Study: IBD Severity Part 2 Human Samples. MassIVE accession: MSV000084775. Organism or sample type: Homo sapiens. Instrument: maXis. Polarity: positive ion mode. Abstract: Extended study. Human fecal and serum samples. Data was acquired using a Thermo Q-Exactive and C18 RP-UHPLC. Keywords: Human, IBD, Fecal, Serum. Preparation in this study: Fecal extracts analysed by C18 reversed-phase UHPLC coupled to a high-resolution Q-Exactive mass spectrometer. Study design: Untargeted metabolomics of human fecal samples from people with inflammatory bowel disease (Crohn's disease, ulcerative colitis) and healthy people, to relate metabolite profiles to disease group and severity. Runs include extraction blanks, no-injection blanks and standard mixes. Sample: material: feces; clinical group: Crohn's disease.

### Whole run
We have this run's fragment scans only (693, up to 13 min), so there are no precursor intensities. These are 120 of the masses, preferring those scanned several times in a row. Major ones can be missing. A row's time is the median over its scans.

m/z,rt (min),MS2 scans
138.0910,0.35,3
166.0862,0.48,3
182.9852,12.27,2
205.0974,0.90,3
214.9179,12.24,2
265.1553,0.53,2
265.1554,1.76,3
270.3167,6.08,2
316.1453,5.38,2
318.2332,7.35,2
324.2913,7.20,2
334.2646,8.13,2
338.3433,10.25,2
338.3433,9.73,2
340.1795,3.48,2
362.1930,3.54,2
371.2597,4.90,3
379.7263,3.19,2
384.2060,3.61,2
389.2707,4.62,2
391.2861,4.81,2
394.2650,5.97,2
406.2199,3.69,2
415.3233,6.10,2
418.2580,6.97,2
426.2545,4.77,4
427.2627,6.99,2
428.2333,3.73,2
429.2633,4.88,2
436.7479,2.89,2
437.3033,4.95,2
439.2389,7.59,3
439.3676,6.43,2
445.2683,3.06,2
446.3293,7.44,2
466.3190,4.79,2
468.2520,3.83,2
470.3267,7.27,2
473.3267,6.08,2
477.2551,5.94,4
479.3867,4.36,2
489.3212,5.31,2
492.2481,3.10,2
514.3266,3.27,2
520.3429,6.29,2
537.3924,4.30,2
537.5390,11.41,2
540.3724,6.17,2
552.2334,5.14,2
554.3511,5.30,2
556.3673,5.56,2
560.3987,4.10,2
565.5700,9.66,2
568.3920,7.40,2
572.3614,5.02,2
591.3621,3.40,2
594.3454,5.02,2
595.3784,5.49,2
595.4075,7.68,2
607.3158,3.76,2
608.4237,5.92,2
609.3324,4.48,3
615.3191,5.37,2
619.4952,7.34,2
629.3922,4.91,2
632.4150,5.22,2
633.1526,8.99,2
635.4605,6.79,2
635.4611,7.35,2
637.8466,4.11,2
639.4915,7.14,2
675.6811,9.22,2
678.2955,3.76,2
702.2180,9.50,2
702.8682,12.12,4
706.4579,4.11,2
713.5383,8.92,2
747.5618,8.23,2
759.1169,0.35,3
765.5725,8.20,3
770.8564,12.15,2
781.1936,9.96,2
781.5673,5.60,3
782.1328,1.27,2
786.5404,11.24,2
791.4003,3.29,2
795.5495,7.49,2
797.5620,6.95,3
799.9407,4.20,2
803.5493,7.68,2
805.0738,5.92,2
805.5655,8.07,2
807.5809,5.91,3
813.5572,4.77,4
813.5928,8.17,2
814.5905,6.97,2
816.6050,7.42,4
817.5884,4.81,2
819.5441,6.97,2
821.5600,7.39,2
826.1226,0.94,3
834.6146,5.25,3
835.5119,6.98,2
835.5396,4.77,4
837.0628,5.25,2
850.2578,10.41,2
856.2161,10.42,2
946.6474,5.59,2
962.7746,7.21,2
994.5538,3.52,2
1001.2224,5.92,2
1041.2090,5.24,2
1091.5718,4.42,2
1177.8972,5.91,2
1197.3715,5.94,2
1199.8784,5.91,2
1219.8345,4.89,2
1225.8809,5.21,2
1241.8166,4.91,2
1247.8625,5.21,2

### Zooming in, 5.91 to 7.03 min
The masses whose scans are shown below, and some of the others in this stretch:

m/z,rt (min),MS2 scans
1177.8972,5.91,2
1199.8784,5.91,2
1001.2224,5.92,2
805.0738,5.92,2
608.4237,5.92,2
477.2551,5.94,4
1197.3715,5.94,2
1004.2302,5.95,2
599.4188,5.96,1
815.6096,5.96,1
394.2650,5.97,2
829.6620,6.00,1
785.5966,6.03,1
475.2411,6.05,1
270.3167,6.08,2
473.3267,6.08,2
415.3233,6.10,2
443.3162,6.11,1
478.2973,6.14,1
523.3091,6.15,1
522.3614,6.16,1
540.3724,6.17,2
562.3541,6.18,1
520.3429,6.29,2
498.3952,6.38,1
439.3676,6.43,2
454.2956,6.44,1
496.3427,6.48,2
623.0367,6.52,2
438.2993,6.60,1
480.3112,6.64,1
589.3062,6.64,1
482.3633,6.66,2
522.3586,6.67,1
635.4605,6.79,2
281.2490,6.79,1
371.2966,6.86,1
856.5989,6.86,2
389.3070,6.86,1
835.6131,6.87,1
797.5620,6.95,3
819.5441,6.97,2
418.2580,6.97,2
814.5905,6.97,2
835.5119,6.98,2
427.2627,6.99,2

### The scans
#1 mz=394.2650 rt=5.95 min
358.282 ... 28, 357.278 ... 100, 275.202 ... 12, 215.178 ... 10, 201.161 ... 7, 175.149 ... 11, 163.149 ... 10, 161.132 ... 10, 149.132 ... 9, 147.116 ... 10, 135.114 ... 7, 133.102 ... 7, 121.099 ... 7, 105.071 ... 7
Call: Low-mass fragments fit 161.132 C12H17+, 149.132 C11H17+, 147.116 C11H15+. Formula: undetermined. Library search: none.

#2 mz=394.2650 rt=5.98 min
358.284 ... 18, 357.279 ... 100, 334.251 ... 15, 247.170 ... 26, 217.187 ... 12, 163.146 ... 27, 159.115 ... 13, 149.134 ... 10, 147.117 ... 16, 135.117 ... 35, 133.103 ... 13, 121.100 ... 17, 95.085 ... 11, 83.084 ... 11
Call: Best ion formula, uncertain: C19H40NO5S+.

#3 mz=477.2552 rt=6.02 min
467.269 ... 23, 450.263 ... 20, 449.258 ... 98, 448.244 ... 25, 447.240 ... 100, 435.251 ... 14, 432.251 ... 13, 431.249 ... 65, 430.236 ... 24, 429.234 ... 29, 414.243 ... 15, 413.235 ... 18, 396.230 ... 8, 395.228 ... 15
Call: Neutral losses: CH2O to 447.240, CH2O2 + H2O to 413.235. Formula: undetermined. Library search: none.

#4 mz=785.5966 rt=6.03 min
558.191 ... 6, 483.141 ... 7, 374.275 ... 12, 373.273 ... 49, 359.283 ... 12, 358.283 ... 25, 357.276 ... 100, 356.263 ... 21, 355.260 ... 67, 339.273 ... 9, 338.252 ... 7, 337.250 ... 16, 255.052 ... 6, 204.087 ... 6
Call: Best ion formula, uncertain: C48H81O8+.
Peaks:
373.273: C24H37O3+
358.283: C24H38O2+•
357.276: C24H37O2+
355.260: C24H35O2+
337.250: C24H33O+

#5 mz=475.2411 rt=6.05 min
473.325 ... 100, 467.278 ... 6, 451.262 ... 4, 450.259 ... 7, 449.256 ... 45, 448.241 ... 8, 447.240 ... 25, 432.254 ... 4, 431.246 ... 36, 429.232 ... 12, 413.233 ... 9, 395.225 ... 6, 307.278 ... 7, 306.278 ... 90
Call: Neutral losses: CO to 447.240, CO2 to 431.246. Formula: undetermined. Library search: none.

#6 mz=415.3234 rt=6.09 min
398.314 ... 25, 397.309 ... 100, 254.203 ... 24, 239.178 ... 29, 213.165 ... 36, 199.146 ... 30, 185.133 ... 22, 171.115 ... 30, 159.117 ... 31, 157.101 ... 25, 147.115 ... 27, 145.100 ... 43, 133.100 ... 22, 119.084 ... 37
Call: Neutral formula C27H46O5 ([M+H-2H2O]+); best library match trihydroxycholestanoic acid, SMILES CC(CCCC(C)C1CCC2C3C(O)CC4CC(O)CCC4(C)C3CC(O)C12C)C(=O)O. Compound class: Lipids and lipid-like molecules / Steroids and steroid derivatives.
Peaks:
397.309: C27H41O2+
239.178: C18H23+
199.146: C15H19+
171.115: C13H15+
157.101: C12H13+
147.115: C11H15+
145.100: C11H13+
133.100: C10H13+
119.084: C9H11+

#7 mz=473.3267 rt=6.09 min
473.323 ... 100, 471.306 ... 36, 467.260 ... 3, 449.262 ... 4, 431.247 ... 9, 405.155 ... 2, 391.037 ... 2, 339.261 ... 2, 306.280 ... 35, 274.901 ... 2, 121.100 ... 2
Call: Best ion formula, uncertain: C27H46NaO5+. This scan alone may not settle the call.

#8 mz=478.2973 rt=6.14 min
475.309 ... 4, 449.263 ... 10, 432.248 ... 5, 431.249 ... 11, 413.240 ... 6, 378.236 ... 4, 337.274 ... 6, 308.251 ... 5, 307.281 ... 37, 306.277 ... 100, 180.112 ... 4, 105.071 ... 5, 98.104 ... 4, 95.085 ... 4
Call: [M+H]+ of C23H44NO7P; a weak lead is GP-NAE 18:2, CCCCCC=CCC=CCCCCCCCC(=O)NCCOP(=O)(O)OCC(O)CO or something close to it. Likely class: Glycerophospholipids.
Peaks:
449.263: C22H42O7P+
432.248: C21H39NO6P+
413.240: C22H38O5P+
306.277: C20H36NO+

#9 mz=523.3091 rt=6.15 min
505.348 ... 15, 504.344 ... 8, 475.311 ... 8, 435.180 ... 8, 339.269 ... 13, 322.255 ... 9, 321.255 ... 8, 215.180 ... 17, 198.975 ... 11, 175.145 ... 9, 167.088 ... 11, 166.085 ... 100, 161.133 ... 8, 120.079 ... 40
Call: Low-mass fragments fit 120.079 C8H10N+. Often a marker: 120.079 (phenylalanine immonium); isomers are possible. Formula: undetermined. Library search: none.

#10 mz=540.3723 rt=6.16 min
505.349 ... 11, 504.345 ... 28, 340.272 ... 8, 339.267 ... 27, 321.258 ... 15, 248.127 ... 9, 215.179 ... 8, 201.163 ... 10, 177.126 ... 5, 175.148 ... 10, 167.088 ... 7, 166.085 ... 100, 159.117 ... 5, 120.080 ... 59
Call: [M+H]+ of C33H49NO5, probably Phe-DCA, CC(CCC(=O)NC(Cc1ccccc1)C(=O)O)C1CCC2C3CCC4CC(O)CCC4(C)C3CC(O)C12C. Likely class: Steroids and steroid derivatives.
Peaks:
504.345: C33H46NO3+
339.267: C24H35O+
248.127: C14H18NO3+ (*C(C)CCC(=O)NC(Cc1ccccc1)C(=O)O)
215.179: C16H23+
201.163: C15H21+
177.126: C12H17O+
175.148: C13H19+
166.085: C9H12NO2+ (*NC(Cc1ccccc1)C(=O)O)
159.117: C12H15+
120.080: C8H10N+ phenylalanine immonium
Possible structures for C33H49NO5 [M+H]+ (probability):
Phe-DCA, CC(CCC(=O)NC(Cc1ccccc1)C(=O)O)C1CCC2C3CCC4CC(O)CCC4(C)C3CC(O)C12C 0.72
Phenylalanine conjugated chenodeoxycholic acid, CC(CCC(=O)NC(Cc1ccccc1)C(=O)O)C1CCC2C3C(O)CC4CC(O)CCC4(C)C3CCC12C 0.04
something else 0.24

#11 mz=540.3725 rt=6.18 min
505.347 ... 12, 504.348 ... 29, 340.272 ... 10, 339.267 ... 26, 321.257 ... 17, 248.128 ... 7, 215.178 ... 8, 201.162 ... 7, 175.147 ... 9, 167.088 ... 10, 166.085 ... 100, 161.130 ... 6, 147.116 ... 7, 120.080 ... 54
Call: [M+H]+ of C33H49NO5, probably Phe-DCA, CC(CCC(=O)NC(Cc1ccccc1)C(=O)O)C1CCC2C3CCC4CC(O)CCC4(C)C3CC(O)C12C. Likely class: Steroids and steroid derivatives.
Peaks:
339.267: C24H35O+
321.257: C24H33+
215.178: C16H23+
201.162: C15H21+
175.147: C13H19+
166.085: C9H12NO2+ (*NC(Cc1ccccc1)C(=O)O)
147.116: C11H15+
120.080: C8H10N+ phenylalanine immonium
Possible structures for C33H49NO5 [M+H]+ (probability):
Phe-DCA, CC(CCC(=O)NC(Cc1ccccc1)C(=O)O)C1CCC2C3CCC4CC(O)CCC4(C)C3CC(O)C12C 0.72
Phenylalanine conjugated chenodeoxycholic acid, CC(CCC(=O)NC(Cc1ccccc1)C(=O)O)C1CCC2C3C(O)CC4CC(O)CCC4(C)C3CCC12C 0.04
something else 0.24

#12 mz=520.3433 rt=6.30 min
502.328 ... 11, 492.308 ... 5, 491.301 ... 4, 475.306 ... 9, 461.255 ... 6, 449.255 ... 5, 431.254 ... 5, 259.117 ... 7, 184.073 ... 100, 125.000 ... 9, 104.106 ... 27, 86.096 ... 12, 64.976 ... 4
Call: Level 3: LPC 18:2 | C26H50NO7P | [M+H]+. The chain is known only by its carbons and double bonds.
Peaks:
502.328: C26H49NO6P+
492.308: C24H47NO7P+
431.254: C22H40O6P+
184.073: C5H15NO4P+
125.000: C2H6O4P+
104.106: C5H14NO+
86.096: C5H12N+

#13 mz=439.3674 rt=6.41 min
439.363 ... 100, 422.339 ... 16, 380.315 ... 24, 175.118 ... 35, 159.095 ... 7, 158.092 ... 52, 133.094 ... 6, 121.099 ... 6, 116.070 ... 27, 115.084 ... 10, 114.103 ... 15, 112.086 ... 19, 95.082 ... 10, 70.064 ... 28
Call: Tentatively the lipid FA 18:1 amide of arginine (C24H46N4O3, [M+H]+).
Peaks:
439.363: C24H47N4O3+ (precursor)
380.315: C23H42NO3+
175.118: C6H15N4O2+
158.092: C6H12N3O2+
121.099: C9H13+
116.070: C5H10NO2+
112.086: C5H10N3+
70.064: C4H8N+

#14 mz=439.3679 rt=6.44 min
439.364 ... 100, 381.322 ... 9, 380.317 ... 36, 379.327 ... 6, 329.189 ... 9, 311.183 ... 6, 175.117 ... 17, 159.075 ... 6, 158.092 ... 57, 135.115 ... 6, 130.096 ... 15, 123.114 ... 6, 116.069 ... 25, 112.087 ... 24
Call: Likely formula C24H46N4O3 ([M+H]+, ion C24H47N4O3+). Likely class: Carboxylic acids and derivatives.
Peaks:
439.364: C24H47N4O3+ (precursor)
379.327: C23H43N2O2+
175.117: C6H15N4O2+
159.075: C6H11N2O3+
158.092: C6H12N3O2+
130.096: C5H12N3O+
116.069: C5H10NO2+
112.087: C5H10N3+

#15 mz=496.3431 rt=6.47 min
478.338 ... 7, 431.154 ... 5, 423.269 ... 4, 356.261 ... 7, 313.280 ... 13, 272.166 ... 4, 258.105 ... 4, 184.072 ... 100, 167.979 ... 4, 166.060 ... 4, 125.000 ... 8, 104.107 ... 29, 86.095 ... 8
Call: lysophosphatidylcholine; LPC 16:0; C24H50NO7P; [M+H]+.
Peaks:
184.072: C5H15NO4P+
104.107: C5H14NO+
86.095: C5H12N+

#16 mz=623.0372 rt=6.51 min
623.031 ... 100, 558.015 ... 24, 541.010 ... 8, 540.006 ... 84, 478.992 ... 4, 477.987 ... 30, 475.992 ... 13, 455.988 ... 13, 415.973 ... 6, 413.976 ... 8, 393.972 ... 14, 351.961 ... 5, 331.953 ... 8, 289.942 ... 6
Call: Likely inorganic or metal-containing ion. This scan alone may not settle the call.

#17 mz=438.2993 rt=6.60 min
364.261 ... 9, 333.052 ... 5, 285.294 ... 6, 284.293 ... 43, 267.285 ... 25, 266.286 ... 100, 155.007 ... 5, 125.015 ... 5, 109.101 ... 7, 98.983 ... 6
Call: Best ion formula, uncertain: C21H45NO6P+. Another ion of the same compound would help confirm this.

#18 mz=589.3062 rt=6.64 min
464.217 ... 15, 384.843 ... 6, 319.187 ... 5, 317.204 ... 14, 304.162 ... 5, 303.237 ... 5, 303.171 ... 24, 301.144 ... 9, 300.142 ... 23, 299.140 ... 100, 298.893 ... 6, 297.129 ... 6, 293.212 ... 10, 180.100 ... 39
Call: [M+H]+ of C33H40N4O6; a weak lead is C=CC1=C(C)C(Cc2[nH]c(Cc3[nH]c(C=C4NC(=O)C(C)=C4CC)c(C)c3CCC(=O)O)c(CCC(=O)O)c2C)NC1=O or something close to it. Likely class: Tetrapyrroles and derivatives.
Peaks:
317.204: C15H29N2O5+
304.162: C16H22N3O3+
303.237: C14H31N4O3+
299.140: C22H19O+
180.100: C10H14NO2+

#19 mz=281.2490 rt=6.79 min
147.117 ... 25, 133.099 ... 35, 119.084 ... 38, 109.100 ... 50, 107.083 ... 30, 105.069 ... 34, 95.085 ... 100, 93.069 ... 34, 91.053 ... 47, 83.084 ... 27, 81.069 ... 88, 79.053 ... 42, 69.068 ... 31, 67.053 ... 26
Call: Tentatively the lipid FA 18:1;O (C18H34O3, [M+H-H2O]+).
Peaks:
133.099: C10H13+
119.084: C9H11+
109.100: C8H13+
105.069: C8H9+
95.085: C7H11+
93.069: C7H9+
91.053: C7H7+
81.069: C6H9+
79.053: C6H7+
69.068: C5H9+
67.053: C5H7+

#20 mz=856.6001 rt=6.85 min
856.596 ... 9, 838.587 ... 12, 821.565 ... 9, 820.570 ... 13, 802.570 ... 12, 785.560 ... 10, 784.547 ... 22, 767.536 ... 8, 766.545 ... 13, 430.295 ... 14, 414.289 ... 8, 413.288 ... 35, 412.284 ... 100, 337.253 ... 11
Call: [M+H]+ of C50H81NO10; a weak lead is CC(CCC(=O)OC1CCC2(C)C(C1)CC(O)C1C2CC(O)C2(C)C(C(C)CCC(=O)NCC(=O)O)CCC12)C1CCC2C3C(O)CC4CC(O)CCC4(C)C3CC(O)C12C or something close to it. Likely class: Steroids and steroid derivatives.
Peaks:
856.596: C50H82NO10+ (precursor)
820.570: C50H78NO8+
784.547: C50H74NO6+
767.536: C47H75O8+
766.545: C43H76NO10+
412.284: C26H38NO3+
Possible structures for C50H81NO10 [M+H]+ (probability):
CC(CCC(=O)OC1CCC2(C)C(C1)CC(O)C1C2CC(O)C2(C)C(C(C)CCC(=O)NCC(=O)O)CCC12)C1CCC2C3C(O)CC4CC(O)CCC4(C)C3CC(O)C12C 0.31
CC(CCC(=O)NCC(=O)OC1CCC2(C)C(C1)CC(O)C1C2CC(O)C2(C)C(C(C)CCC(=O)O)CCC12)C1CCC2C3C(O)CC4CC(O)CCC4(C)C3CC(O)C12C 0.27
something else 0.42

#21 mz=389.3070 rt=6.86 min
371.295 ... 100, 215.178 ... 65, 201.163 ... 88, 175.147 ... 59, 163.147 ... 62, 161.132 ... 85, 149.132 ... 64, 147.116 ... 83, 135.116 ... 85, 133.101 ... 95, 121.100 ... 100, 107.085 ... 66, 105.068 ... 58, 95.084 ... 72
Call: Ion formula C25H41O3+; adduct and structure open. Likely class: Steroids and steroid derivatives.
Peaks:
215.178: C16H23+
201.163: C15H21+
175.147: C13H19+
163.147: C12H19+
161.132: C12H17+
149.132: C11H17+
147.116: C11H15+
135.116: C10H15+
133.101: C10H13+
121.100: C9H13+
107.085: C8H11+
105.068: C8H9+
95.084: C7H11+

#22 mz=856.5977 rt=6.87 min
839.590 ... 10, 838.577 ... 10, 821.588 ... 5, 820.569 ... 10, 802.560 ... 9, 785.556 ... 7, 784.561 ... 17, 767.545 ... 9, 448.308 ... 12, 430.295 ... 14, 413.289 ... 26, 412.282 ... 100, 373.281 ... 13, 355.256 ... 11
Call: Best ion formula, uncertain: C50H82NO10+.
Peaks:
838.577: C50H80NO9+
820.569: C50H78NO8+
802.560: C50H76NO7+
448.308: C34H40+•
412.282: C26H38NO3+
Possible structures for C50H81NO10 [M+H]+ (probability):
CC(CCC(=O)NCC(=O)OC1CCC2(C)C(C1)CC(O)C1C2CC(O)C2(C)C(C(C)CCC(=O)O)CCC12)C1CCC2C3C(O)CC4CC(O)CCC4(C)C3CC(O)C12C 0.29
CC(CCC(=O)OC1CCC2(C)C(C1)CC(O)C1C2CC(O)C2(C)C(C(C)CCC(=O)NCC(=O)O)CCC12)C1CCC2C3C(O)CC4CC(O)CCC4(C)C3CC(O)C12C 0.25
COC1C(=O)C(C)CC(C)C=CC=CC=C(C)C(O)CC(C)CCC(C)C(C)(O)CC(=O)N2CCCC2C(=O)OC(C(C)CC2CCC(O)CC2)CC(=O)C(C)C=C(C)C1O 0.05
something else 0.41

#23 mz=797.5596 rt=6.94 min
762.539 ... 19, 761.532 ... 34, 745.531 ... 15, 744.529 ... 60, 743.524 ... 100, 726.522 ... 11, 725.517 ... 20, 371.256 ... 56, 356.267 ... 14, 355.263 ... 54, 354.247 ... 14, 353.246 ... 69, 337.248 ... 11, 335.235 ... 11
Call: Best ion formula, uncertain: C48H77O9+.
Peaks:
762.539: C48H74O7+•
761.532: C48H73O7+
744.529: C48H72O6+•
743.524: C48H71O6+
371.256: C24H35O3+
353.246: C24H33O2+
335.235: C24H31O+
Possible structures for C48H76O9 [M+H]+ (probability):
CC(CCC(=O)OC1CCC2(C)C(C1)CC(O)C1C2CC(O)C2(C)C(C(C)CCC(=O)O)CCC12)C1CCC2C3C(=O)CC4CC(O)CCC4(C)C3CC(O)C12C (in silico) 0.19
something else 0.81

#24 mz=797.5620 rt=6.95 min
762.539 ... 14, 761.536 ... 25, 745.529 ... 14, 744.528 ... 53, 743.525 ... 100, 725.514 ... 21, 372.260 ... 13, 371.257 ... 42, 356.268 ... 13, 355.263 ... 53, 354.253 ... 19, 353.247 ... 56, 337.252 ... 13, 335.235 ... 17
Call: Best ion formula, uncertain: C48H77O9+.
Peaks:
762.539: C48H74O7+•
744.528: C48H72O6+•
371.257: C24H35O3+
355.263: C24H35O2+
353.247: C24H33O2+
337.252: C24H33O+
335.235: C24H31O+
Possible structures for C48H76O9 [M+H]+ (probability):
CC(CCC(=O)OC1CCC2(C)C(C1)CC(O)C1C2CC(O)C2(C)C(C(C)CCC(=O)O)CCC12)C1CCC2C3C(=O)CC4CC(O)CCC4(C)C3CC(O)C12C (in silico) 0.19
something else 0.81

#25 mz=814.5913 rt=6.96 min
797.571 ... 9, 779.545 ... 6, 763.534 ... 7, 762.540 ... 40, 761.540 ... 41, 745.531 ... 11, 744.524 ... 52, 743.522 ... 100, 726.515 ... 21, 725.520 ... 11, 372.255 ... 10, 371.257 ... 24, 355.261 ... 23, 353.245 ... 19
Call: Best ion formula, uncertain: C48H80NO9+. Another ion of the same compound would help confirm this.
Peaks:
779.545: C48H75O8+
762.540: C48H74O7+•
761.540: C44H75NO9+•
744.524: C48H72O6+•
743.522: C48H71O6+
726.515: C48H70O5+•
725.520: C44H71NO7+•
355.261: C24H35O2+
353.245: C24H33O2+

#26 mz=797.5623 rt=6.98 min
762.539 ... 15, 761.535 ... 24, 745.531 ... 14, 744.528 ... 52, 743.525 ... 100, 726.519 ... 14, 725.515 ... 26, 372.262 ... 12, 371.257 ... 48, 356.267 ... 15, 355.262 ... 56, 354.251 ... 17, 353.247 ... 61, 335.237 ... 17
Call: Best ion formula, uncertain: C48H77O9+.

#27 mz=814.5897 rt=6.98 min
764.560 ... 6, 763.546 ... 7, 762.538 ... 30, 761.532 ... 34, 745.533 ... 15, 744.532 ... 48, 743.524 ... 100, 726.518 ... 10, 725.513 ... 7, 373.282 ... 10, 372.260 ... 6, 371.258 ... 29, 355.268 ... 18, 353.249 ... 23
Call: Best ion formula, uncertain: C48H80NO9+. Another ion of the same compound would help confirm this.
Peaks:
764.560: C44H78NO9+
762.538: C48H74O7+•
761.532: C48H73O7+
744.532: C44H74NO8+
743.524: C44H73NO8+•
725.513: C48H69O5+
371.258: C27H33N+•
353.249: C17H37O7+

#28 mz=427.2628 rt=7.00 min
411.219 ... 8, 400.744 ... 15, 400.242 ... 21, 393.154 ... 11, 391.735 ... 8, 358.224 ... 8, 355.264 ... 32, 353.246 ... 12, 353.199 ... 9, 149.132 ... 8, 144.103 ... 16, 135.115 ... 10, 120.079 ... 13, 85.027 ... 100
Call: Low-mass fragments fit 149.132 C11H17+, 85.027 C4H5O2+. Formula: undetermined. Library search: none.

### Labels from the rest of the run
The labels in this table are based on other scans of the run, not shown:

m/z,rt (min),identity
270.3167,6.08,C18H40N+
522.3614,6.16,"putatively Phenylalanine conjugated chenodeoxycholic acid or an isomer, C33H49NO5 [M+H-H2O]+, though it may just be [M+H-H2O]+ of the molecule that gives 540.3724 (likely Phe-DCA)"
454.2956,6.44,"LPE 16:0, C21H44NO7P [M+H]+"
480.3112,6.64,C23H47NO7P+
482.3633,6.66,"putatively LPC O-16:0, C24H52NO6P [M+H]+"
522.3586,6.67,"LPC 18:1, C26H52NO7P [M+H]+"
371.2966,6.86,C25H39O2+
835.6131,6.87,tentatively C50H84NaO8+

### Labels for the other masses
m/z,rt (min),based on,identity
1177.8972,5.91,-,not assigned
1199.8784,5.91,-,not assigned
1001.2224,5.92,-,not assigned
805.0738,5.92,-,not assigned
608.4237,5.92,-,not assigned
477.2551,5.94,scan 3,not assigned
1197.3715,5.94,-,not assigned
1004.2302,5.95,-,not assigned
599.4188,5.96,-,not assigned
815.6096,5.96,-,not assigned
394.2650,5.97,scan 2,tentatively C19H40NO5S+
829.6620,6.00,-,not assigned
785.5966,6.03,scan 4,tentatively C48H81O8+
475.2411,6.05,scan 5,not assigned
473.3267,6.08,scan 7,tentatively C27H46NaO5+
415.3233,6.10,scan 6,"putatively trihydroxycholestanoic acid, C27H46O5 [M+H-2H2O]+"
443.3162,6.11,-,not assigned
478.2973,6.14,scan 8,"tentatively GP-NAE 18:2 or an isomer, C23H44NO7P [M+H]+"
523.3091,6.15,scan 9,not assigned
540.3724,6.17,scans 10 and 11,"likely Phe-DCA, C33H49NO5 [M+H]+"
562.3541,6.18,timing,probably [M+Na]+ of the molecule that gives 540.3724 (likely Phe-DCA)
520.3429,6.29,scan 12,"LPC 18:2, C26H50NO7P [M+H]+"
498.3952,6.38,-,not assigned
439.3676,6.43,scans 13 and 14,"tentatively FA 18:1 amide of arginine, C24H46N4O3 [M+H]+"
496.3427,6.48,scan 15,"LPC 16:0, C24H50NO7P [M+H]+"
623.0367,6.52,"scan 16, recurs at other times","probably an inorganic or metal-containing ion (perhaps background, or a peak's tail)"
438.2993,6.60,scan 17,tentatively C21H45NO6P+
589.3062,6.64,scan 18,"tentatively C=CC1=C(C)C(Cc2[nH]c(Cc3[nH]c(C=C4NC(=O)C(C)=C4CC)c(C)c3CCC(=O)O)c(CCC(=O)O)c2C)NC1=O or an isomer, C33H40N4O6 [M+H]+"
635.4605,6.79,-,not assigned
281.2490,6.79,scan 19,"tentatively FA 18:1;O, C18H34O3 [M+H-H2O]+"
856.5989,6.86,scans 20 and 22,"tentatively CC(CCC(=O)OC1CCC2(C)C(C1)CC(O)C1C2CC(O)C2(C)C(C(C)CCC(=O)NCC(=O)O)CCC12)C1CCC2C3C(O)CC4CC(O)CCC4(C)C3CC(O)C12C or an isomer, C50H81NO10 [M+H]+"
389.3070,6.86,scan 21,C25H41O3+
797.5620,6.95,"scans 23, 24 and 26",tentatively C48H77O9+
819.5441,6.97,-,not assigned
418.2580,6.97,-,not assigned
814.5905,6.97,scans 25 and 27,tentatively C48H80NO9+
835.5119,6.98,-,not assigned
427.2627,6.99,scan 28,not assigned

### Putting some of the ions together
- At 6.17 min, 2 masses probably come from one molecule, likely Phe-DCA (C33H49NO5): 540.3724 [M+H]+ and 562.3541 [M+Na]+.